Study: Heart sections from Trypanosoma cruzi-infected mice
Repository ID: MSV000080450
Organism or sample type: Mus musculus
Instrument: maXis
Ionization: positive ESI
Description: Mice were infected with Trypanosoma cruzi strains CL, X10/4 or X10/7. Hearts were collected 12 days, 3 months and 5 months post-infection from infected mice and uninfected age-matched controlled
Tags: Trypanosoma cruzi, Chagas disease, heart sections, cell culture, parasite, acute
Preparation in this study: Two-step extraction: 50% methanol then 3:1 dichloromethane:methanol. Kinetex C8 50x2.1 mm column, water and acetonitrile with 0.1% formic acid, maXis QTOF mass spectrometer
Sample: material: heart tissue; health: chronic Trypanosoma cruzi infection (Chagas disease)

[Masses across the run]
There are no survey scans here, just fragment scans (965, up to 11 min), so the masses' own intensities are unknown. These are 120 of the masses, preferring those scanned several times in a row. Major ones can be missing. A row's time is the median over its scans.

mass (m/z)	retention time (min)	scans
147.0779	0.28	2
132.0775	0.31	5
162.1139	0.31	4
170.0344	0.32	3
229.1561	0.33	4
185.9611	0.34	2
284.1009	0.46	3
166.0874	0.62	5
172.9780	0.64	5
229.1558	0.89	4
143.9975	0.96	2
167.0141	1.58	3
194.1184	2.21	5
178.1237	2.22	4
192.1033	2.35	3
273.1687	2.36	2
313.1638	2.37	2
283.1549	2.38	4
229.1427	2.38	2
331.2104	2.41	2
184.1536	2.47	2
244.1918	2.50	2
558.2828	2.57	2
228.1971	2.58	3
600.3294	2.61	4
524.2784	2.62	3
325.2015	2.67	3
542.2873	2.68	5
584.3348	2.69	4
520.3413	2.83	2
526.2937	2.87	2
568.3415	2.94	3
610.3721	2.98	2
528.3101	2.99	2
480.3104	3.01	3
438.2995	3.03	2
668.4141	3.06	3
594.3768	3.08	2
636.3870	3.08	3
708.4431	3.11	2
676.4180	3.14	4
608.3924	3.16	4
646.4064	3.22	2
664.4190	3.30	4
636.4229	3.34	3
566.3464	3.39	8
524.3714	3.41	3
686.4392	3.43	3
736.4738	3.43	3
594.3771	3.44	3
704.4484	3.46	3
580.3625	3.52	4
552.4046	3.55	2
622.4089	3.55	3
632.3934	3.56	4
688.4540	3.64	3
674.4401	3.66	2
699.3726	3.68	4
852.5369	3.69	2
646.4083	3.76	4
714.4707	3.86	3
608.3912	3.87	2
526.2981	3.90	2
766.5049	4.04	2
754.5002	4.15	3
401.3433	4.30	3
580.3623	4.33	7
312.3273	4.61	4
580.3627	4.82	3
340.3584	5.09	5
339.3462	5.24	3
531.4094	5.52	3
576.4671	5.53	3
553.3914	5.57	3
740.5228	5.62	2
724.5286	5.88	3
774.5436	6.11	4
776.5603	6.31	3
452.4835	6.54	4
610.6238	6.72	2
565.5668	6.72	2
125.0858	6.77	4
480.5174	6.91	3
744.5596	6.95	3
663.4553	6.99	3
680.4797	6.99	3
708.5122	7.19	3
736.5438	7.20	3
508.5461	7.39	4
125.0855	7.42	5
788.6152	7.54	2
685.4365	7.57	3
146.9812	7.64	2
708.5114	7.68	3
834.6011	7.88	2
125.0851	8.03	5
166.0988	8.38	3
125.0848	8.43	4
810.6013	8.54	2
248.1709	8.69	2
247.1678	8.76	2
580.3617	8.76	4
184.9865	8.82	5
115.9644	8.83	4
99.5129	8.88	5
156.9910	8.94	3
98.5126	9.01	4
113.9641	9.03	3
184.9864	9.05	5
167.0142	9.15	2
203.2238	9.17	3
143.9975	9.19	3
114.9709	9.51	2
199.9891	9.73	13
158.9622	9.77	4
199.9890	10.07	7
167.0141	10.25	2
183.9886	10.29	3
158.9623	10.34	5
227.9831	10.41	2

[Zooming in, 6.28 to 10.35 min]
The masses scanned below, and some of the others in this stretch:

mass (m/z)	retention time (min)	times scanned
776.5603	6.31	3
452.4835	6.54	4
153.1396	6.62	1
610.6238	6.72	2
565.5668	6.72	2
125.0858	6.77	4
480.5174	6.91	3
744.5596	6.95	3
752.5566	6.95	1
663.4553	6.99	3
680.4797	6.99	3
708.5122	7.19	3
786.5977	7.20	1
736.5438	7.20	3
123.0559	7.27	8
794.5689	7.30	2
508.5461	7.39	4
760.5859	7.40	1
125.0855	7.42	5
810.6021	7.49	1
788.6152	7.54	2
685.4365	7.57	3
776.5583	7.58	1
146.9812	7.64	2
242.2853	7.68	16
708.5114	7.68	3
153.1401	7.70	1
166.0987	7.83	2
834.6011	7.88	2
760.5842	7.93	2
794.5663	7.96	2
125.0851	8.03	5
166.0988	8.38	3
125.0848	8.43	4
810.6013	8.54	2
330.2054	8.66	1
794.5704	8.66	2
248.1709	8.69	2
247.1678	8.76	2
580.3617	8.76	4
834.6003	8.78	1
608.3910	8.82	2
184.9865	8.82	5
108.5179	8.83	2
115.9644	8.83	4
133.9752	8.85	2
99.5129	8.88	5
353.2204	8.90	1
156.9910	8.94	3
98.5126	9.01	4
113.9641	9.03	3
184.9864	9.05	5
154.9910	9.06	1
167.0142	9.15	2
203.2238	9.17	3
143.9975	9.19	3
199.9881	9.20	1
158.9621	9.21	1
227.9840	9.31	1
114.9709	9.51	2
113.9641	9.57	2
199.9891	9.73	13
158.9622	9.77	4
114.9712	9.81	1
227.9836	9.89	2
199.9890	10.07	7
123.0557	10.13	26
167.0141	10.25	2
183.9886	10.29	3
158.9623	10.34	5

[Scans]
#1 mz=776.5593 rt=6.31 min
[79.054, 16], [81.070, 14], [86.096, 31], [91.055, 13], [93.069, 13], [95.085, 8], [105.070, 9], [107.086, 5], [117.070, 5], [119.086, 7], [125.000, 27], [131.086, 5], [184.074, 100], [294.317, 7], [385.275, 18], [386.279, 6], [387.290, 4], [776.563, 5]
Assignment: The ion is C45H79NO7P+. Class: Glycerophospholipids.
Peak assignments: 79.054 C6H7+; 81.070 C6H9+; 86.096 C5H12N+; 91.055 C7H7+; 93.069 C7H9+; 95.085 C7H11+; 105.070 C8H9+; 107.086 C8H11+; 117.070 C9H9+; 119.086 C9H11+; 131.086 C10H11+; 294.317 C20H40N+; 387.290 C25H39O3+; 776.563 C45H79NO7P+ precursor

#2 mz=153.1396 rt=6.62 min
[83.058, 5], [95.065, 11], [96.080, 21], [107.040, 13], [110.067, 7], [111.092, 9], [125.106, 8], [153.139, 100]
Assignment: The ion is C9H17N2+.
Peak assignments: 96.080 C6H10N+; 111.092 C6H11N2+; 125.106 C7H13N2+; 153.139 C9H17N2+ precursor

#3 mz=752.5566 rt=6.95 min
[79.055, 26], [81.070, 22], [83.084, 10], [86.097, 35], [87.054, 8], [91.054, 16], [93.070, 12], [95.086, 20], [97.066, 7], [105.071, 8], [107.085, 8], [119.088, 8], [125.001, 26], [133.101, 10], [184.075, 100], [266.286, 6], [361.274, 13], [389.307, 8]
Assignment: Formula only (level 4): ion C43H79NO7P+; adduct uncertain.
Peak assignments: 79.055 C6H7+; 81.070 C6H9+; 83.084 C6H11+; 86.097 C5H12N+; 91.054 C7H7+; 93.070 C7H9+; 95.086 C7H11+; 97.066 C6H9O+; 105.071 C8H9+; 107.085 C8H11+; 133.101 C10H13+; 266.286 C18H36N+; 361.274 C23H37O3+; 389.307 C25H41O3+

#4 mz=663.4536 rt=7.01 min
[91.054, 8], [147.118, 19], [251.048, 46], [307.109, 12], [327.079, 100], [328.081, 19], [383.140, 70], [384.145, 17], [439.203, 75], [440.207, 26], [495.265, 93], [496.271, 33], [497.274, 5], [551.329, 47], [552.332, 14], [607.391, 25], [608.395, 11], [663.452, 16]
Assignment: [M+H]+ of C42H63O4P. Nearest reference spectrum Tris(2,4-di-tert-butylphenyl)phosphate, CC(C)(C)c1ccc(OP(=O)(Oc2ccc(C(C)(C)C)cc2C(C)(C)C)Oc2ccc(C(C)(C)C)cc2C(C)(C)C)c(C(C)(C)C)c1; the fit is partial, so an isomer is as likely.
Peak assignments: 383.140 C22H24O4P+; 439.203 C26H32O4P+; 495.265 C30H40O4P+; 551.329 C34H48O4P+; 607.391 C38H56O4P+; 663.452 C42H64O4P+ precursor

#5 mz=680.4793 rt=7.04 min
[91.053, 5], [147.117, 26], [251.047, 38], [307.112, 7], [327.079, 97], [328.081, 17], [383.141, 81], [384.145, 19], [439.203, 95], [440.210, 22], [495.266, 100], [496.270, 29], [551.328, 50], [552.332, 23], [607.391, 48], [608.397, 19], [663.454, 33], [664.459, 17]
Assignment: Elutes with scan 4, and the two masses fit one molecule, C42H63O4P, as [M+H]+ there and [M+NH4]+ here. [M+NH4]+ of C42H63O4P, probably Tris(2,4-di-tert-butylphenyl)phosphate, CC(C)(C)c1ccc(OP(=O)(Oc2ccc(C(C)(C)C)cc2C(C)(C)C)Oc2ccc(C(C)(C)C)cc2C(C)(C)C)c(C(C)(C)C)c1. Class: Organic phosphoric acids and derivatives.
Possible structures for C42H63O4P [M+NH4]+ (probability): Tris(2,4-di-tert-butylphenyl)phosphate, CC(C)(C)c1ccc(OP(=O)(Oc2ccc(C(C)(C)C)cc2C(C)(C)C)Oc2ccc(C(C)(C)C)cc2C(C)(C)C)c(C(C)(C)C)c1 (0.71); not listed (0.29)
Peak assignments: 91.053 C7H7+; 147.117 C11H15+; 383.141 C22H24O4P+; 439.203 C26H32O4P+; 495.266 C30H40O4P+; 551.328 C34H48O4P+; 607.391 C38H56O4P+; 663.454 C42H64O4P+

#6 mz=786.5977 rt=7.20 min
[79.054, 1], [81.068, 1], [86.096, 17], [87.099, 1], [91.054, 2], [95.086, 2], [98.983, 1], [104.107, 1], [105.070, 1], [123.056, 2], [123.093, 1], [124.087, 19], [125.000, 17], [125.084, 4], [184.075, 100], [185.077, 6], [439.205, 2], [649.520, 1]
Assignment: phosphatidylcholine; PC 36:2; C44H84NO8P; [M+H]+. Only the total of carbons and double bonds is known.
Peak assignments: 86.096 C5H12N+

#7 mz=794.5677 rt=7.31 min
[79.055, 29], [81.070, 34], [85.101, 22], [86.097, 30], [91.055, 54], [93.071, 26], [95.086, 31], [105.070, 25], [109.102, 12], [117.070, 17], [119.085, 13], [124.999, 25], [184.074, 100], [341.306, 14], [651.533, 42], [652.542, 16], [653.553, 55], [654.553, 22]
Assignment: The ion is C45H81NO8P+.
Peak assignments: 79.055 C6H7+; 81.070 C6H9+; 85.101 C6H13+; 86.097 C5H12N+; 91.055 C7H7+; 93.071 C7H9+; 95.086 C7H11+; 105.070 C8H9+; 109.102 C8H13+; 117.070 C9H9+; 119.085 C9H11+; 341.306 C21H41O3+; 652.542 C39H75NO4P+; 653.553 C43H73O4+

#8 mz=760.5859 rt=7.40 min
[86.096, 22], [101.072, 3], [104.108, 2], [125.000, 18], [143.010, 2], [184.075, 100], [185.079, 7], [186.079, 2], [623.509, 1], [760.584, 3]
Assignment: [M+H]+ of PC 34:1, C42H82NO8P (rule-based lipid annotation). Sum composition; the individual chains are not resolved.
Peak assignments: 86.096 C5H12N+; 760.584 C42H83NO8P+ precursor

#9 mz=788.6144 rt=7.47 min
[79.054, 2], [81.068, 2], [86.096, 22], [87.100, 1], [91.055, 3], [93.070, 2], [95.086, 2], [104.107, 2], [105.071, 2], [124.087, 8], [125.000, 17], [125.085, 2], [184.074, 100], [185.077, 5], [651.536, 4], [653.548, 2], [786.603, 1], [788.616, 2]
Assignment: PC 36:1, C44H86NO8P, [M+H]+; phosphatidylcholine by its class-specific fragments.
Peak assignments: 86.096 C5H12N+; 788.616 C44H87NO8P+ precursor

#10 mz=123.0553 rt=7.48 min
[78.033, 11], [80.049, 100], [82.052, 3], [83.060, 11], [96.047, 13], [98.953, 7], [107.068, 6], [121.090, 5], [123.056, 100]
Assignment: [M+H]+ of C6H6N2O, probably Nicotinamide, NC(=O)c1cccnc1.
Possible structures for C6H6N2O [M+H]+ (probability): Nicotinamide, NC(=O)c1cccnc1 (0.87); not listed (0.13)
Peak assignments: 78.033 C5H4N+; 80.049 C5H6N+; 123.056 C6H7N2O+ precursor

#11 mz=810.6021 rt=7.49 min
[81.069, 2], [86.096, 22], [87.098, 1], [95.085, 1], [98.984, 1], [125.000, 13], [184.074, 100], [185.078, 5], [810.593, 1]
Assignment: Elutes with scan 9, and together they fit one molecule, C44H86NO8P, as [M+H]+ there and [M+Na]+ here. Going by this scan only: PC 38:4, C46H84NO8P, [M+H]+; phosphatidylcholine by its class-specific fragments.
Peak assignments: 86.096 C5H12N+; 810.593 C46H85NO8P+ precursor

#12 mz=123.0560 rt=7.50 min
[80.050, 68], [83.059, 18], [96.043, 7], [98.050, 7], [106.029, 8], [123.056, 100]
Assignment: [M+H]+ of C6H6N2O; a weak lead is Nicotinamide, NC(=O)c1cccnc1 or something close to it.
Possible structures for C6H6N2O [M+H]+ (probability): Nicotinamide, NC(=O)c1cccnc1 (0.48); Isonicotinamide, NC(=O)c1ccncc1 (0.14); not listed (0.38)
Peak assignments: 80.050 C5H6N+; 96.043 C5H6NO+; 106.029 C6H4NO+; 123.056 C6H7N2O+ precursor

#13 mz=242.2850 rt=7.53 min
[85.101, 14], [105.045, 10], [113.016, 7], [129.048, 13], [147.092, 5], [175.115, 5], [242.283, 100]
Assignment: Ion formula probably C16H36N+.

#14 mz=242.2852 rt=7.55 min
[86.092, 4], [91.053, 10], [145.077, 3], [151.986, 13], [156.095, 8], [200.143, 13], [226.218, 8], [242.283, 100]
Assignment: Ion formula probably C16H36N+. This scan alone may not settle the call.

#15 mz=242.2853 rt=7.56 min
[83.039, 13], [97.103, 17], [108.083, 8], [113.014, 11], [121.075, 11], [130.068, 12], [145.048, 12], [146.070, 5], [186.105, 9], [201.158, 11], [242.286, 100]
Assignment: Ion formula probably C16H36N+. This scan alone may not settle the call.

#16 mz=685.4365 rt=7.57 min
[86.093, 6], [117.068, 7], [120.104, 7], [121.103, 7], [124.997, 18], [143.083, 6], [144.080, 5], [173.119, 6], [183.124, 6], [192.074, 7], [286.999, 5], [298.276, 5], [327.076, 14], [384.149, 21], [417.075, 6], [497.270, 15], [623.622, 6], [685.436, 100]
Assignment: The ion is C42H63NaO4P+. This ion alone may not settle the call.

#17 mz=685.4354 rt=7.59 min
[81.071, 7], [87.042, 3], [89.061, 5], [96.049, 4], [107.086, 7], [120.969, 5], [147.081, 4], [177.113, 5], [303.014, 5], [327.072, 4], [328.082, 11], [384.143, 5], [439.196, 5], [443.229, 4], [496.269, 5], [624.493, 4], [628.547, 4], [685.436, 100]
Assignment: [M+Na]+ of C42H63O4P, probably Tris(2,4-di-tert-butylphenyl)phosphate, CC(C)(C)c1ccc(OP(=O)(Oc2ccc(C(C)(C)C)cc2C(C)(C)C)Oc2ccc(C(C)(C)C)cc2C(C)(C)C)c(C(C)(C)C)c1. Class: Organic phosphoric acids and derivatives. This ion alone may not settle the call.
Peak assignments: 81.071 C6H9+; 107.086 C8H11+; 120.969 C2H2O4P+; 147.081 C10H11O+; 439.196 C24H33NaO4P+; 443.229 C24H37NaO4P+; 685.436 C42H63NaO4P+ precursor

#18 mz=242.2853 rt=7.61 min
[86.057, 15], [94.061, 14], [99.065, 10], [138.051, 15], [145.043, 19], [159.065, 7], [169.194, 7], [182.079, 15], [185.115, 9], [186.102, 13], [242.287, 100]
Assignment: Ion formula probably C16H36N+. This scan alone may not settle the call.

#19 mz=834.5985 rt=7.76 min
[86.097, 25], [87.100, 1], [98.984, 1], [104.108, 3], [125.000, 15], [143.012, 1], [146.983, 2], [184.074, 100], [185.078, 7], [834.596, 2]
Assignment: Level 3: PC 40:6 | C48H84NO8P | [M+H]+.
Peak assignments: 86.097 C5H12N+; 834.596 C48H85NO8P+ precursor

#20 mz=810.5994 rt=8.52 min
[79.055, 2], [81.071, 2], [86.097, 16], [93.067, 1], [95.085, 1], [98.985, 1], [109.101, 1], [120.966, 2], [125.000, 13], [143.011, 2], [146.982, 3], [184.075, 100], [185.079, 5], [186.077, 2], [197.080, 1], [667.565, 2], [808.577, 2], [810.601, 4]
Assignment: C46H85NO8P+; most likely C46H84NO8P as [M+H]+. No structure assigned. Class: Glycerophospholipids.
Peak assignments: 86.097 C5H12N+; 810.601 C46H85NO8P+ precursor

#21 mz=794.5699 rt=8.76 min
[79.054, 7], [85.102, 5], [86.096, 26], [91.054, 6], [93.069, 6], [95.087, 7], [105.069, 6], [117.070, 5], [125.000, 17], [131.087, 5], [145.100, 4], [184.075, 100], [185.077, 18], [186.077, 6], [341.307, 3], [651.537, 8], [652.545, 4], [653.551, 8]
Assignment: The ion is C45H81NO8P+.
Peak assignments: 79.054 C6H7+; 85.102 C6H13+; 86.096 C5H12N+; 91.054 C7H7+; 93.069 C7H9+; 95.087 C7H11+; 105.069 C8H9+; 117.070 C9H9+; 131.087 C10H11+; 653.551 C43H73O4+

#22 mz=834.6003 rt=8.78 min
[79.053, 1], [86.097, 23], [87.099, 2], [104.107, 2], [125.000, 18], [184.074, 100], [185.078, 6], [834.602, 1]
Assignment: phosphatidylcholine; PC 40:6; C48H84NO8P; [M+H]+.
Peak assignments: 86.097 C5H12N+; 834.602 C48H85NO8P+ precursor

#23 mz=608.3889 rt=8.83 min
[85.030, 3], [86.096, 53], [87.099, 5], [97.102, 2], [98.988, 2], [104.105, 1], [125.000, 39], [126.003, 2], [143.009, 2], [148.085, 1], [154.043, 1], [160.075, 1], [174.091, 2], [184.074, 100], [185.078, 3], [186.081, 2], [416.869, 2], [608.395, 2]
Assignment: C30H59NO9P+; most likely C30H58NO9P as [M+H]+. No structure assigned.
Peak assignments: 86.096 C5H12N+; 608.395 C30H59NO9P+ precursor

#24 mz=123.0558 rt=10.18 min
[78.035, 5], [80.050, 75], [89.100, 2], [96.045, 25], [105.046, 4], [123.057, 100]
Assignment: [M+H]+ of C6H6N2O, probably Nicotinamide, NC(=O)c1cccnc1. Class: Pyridines and derivatives. This scan alone may not settle the call.
Possible structures for C6H6N2O [M+H]+ (probability): Nicotinamide, NC(=O)c1cccnc1 (0.83); not listed (0.17)
Peak assignments: 78.035 C5H4N+; 80.050 C5H6N+; 96.045 C5H6NO+; 105.046 C6H5N2+; 123.057 C6H7N2O+ precursor

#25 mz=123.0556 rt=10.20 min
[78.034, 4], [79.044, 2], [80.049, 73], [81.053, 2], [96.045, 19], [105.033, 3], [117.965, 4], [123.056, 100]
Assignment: [M+H]+ of C6H6N2O, probably Nicotinamide, NC(=O)c1cccnc1.
Possible structures for C6H6N2O [M+H]+ (probability): Nicotinamide, NC(=O)c1cccnc1 (0.89); not listed (0.11)
Peak assignments: 78.034 C5H4N+; 80.049 C5H6N+; 96.045 C5H6NO+; 123.056 C6H7N2O+ precursor

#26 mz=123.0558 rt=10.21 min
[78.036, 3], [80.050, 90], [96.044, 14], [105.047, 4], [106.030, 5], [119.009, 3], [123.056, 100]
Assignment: [M+H]+ of C6H6N2O, probably Nicotinamide, NC(=O)c1cccnc1.
Possible structures for C6H6N2O [M+H]+ (probability): Nicotinamide, NC(=O)c1cccnc1 (0.89); not listed (0.11)
Peak assignments: 80.050 C5H6N+; 96.044 C5H6NO+; 106.030 C6H4NO+; 123.056 C6H7N2O+ precursor

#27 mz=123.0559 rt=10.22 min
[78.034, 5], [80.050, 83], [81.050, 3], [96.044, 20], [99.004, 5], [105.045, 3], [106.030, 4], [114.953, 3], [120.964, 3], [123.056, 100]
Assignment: [M+H]+ of C6H6N2O, probably Nicotinamide, NC(=O)c1cccnc1.
Possible structures for C6H6N2O [M+H]+ (probability): Nicotinamide, NC(=O)c1cccnc1 (0.89); not listed (0.11)
Peak assignments: 78.034 C5H4N+; 80.050 C5H6N+; 96.044 C5H6NO+; 106.030 C6H4NO+; 123.056 C6H7N2O+ precursor

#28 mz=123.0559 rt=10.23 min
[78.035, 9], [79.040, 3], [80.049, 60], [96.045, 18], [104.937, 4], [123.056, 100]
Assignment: [M+H]+ of C6H6N2O, probably Nicotinamide, NC(=O)c1cccnc1. This scan alone may not settle the call.
Possible structures for C6H6N2O [M+H]+ (probability): Nicotinamide, NC(=O)c1cccnc1 (0.83); not listed (0.17)
Peak assignments: 78.035 C5H4N+; 80.049 C5H6N+; 96.045 C5H6NO+; 123.056 C6H7N2O+ precursor

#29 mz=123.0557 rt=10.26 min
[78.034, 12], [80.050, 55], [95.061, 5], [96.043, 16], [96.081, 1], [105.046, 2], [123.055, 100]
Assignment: [M+H]+ of C6H6N2O, probably Nicotinamide, NC(=O)c1cccnc1. Class: Pyridines and derivatives.
Possible structures for C6H6N2O [M+H]+ (probability): Nicotinamide, NC(=O)c1cccnc1 (0.90); not listed (0.10)
Peak assignments: 78.034 C5H4N+; 80.050 C5H6N+; 95.061 C5H7N2+; 96.043 C5H6NO+; 123.055 C6H7N2O+ precursor

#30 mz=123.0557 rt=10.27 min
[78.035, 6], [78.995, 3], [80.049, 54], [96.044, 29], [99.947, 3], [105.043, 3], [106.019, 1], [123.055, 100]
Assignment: [M+H]+ of C6H6N2O, probably Nicotinamide, NC(=O)c1cccnc1.
Possible structures for C6H6N2O [M+H]+ (probability): Nicotinamide, NC(=O)c1cccnc1 (0.89); not listed (0.11)
Peak assignments: 78.035 C5H4N+; 80.049 C5H6N+; 96.044 C5H6NO+; 105.043 C6H5N2+; 123.055 C6H7N2O+ precursor

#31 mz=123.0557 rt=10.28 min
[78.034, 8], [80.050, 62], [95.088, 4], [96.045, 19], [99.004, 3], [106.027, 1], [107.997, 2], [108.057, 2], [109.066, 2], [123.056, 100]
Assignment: [M+H]+ of C6H6N2O, probably Nicotinamide, NC(=O)c1cccnc1. Class: Pyridines and derivatives. This scan alone may not settle the call.
Possible structures for C6H6N2O [M+H]+ (probability): Nicotinamide, NC(=O)c1cccnc1 (0.83); not listed (0.17)
Peak assignments: 78.034 C5H4N+; 80.050 C5H6N+; 96.045 C5H6NO+; 123.056 C6H7N2O+ precursor

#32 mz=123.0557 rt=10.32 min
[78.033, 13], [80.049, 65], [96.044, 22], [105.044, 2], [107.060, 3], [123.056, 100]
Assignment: [M+H]+ of C6H6N2O, probably Nicotinamide, NC(=O)c1cccnc1.
Possible structures for C6H6N2O [M+H]+ (probability): Nicotinamide, NC(=O)c1cccnc1 (0.90); not listed (0.10)
Peak assignments: 78.033 C5H4N+; 80.049 C5H6N+; 96.044 C5H6NO+; 123.056 C6H7N2O+ precursor

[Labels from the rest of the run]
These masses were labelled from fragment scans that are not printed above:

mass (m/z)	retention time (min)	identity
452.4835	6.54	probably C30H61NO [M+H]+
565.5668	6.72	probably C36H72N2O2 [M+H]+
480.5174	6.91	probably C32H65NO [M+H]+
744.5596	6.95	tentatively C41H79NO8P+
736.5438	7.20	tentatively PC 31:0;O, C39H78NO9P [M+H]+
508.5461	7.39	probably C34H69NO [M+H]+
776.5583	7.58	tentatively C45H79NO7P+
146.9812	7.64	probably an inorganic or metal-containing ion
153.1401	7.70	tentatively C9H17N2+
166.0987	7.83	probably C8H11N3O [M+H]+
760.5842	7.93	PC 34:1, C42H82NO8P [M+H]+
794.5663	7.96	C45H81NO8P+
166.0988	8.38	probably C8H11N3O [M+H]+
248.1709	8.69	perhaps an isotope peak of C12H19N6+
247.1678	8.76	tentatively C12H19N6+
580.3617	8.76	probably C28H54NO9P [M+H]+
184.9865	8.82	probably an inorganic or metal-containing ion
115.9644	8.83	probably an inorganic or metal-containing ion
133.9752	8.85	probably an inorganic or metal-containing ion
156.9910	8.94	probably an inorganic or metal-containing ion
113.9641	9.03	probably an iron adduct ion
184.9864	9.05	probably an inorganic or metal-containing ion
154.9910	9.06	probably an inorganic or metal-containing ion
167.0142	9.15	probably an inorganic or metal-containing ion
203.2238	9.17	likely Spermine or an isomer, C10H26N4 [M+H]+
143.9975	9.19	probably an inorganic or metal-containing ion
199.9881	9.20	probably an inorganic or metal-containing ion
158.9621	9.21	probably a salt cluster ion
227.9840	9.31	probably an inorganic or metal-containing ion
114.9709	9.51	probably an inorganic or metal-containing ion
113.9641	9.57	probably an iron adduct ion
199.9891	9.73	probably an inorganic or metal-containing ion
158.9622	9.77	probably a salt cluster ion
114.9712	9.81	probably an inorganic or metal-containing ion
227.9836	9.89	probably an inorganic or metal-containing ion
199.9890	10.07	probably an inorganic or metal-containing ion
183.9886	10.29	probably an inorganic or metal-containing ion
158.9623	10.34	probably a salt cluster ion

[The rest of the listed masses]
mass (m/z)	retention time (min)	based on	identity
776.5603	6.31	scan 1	C45H79NO7P+
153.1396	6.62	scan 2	C9H17N2+
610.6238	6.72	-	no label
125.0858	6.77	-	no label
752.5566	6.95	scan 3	C43H79NO7P+
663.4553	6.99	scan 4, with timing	probably [M+H]+ of the molecule that gives 680.4797 (likely Tris(2,4-di-tert-butylphenyl)phosphate), usually a lab contaminant
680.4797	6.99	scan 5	likely Tris(2,4-di-tert-butylphenyl)phosphate, C42H63O4P [M+NH4]+, usually a lab contaminant
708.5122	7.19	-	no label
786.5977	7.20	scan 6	PC 36:2, C44H84NO8P [M+H]+
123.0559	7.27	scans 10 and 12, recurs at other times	likely Nicotinamide, C6H6N2O [M+H]+ (perhaps background, or a peak's tail)
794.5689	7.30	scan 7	C45H81NO8P+
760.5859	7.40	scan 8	PC 34:1, C42H82NO8P [M+H]+
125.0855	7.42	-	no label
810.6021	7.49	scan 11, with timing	PC 38:4, C46H84NO8P [M+H]+, though it may just be [M+Na]+ of the molecule that gives 788.6152 (PC 36:1)
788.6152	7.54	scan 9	PC 36:1, C44H86NO8P [M+H]+
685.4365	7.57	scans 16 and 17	likely Tris(2,4-di-tert-butylphenyl)phosphate, C42H63O4P [M+Na]+, usually a lab contaminant
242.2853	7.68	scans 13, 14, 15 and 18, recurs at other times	tentatively C16H36N+ (perhaps background, or a peak's tail)
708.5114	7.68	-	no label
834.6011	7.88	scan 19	PC 40:6, C48H84NO8P [M+H]+
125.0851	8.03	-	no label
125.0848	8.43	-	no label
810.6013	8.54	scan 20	probably C46H84NO8P [M+H]+
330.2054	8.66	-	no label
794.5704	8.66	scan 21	C45H81NO8P+
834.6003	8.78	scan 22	PC 40:6, C48H84NO8P [M+H]+
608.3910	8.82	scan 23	probably C30H58NO9P [M+H]+
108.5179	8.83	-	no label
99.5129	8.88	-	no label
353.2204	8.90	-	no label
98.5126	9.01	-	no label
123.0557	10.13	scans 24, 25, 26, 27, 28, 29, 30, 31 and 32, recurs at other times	likely Nicotinamide, C6H6N2O [M+H]+ (perhaps background, or a peak's tail)
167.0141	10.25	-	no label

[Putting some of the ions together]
- At 6.99 min, 2 masses probably come from one molecule, likely Tris(2,4-di-tert-butylphenyl)phosphate (C42H63O4P), usually a lab contaminant: 680.4797 [M+NH4]+ and 663.4553 [M+H]+.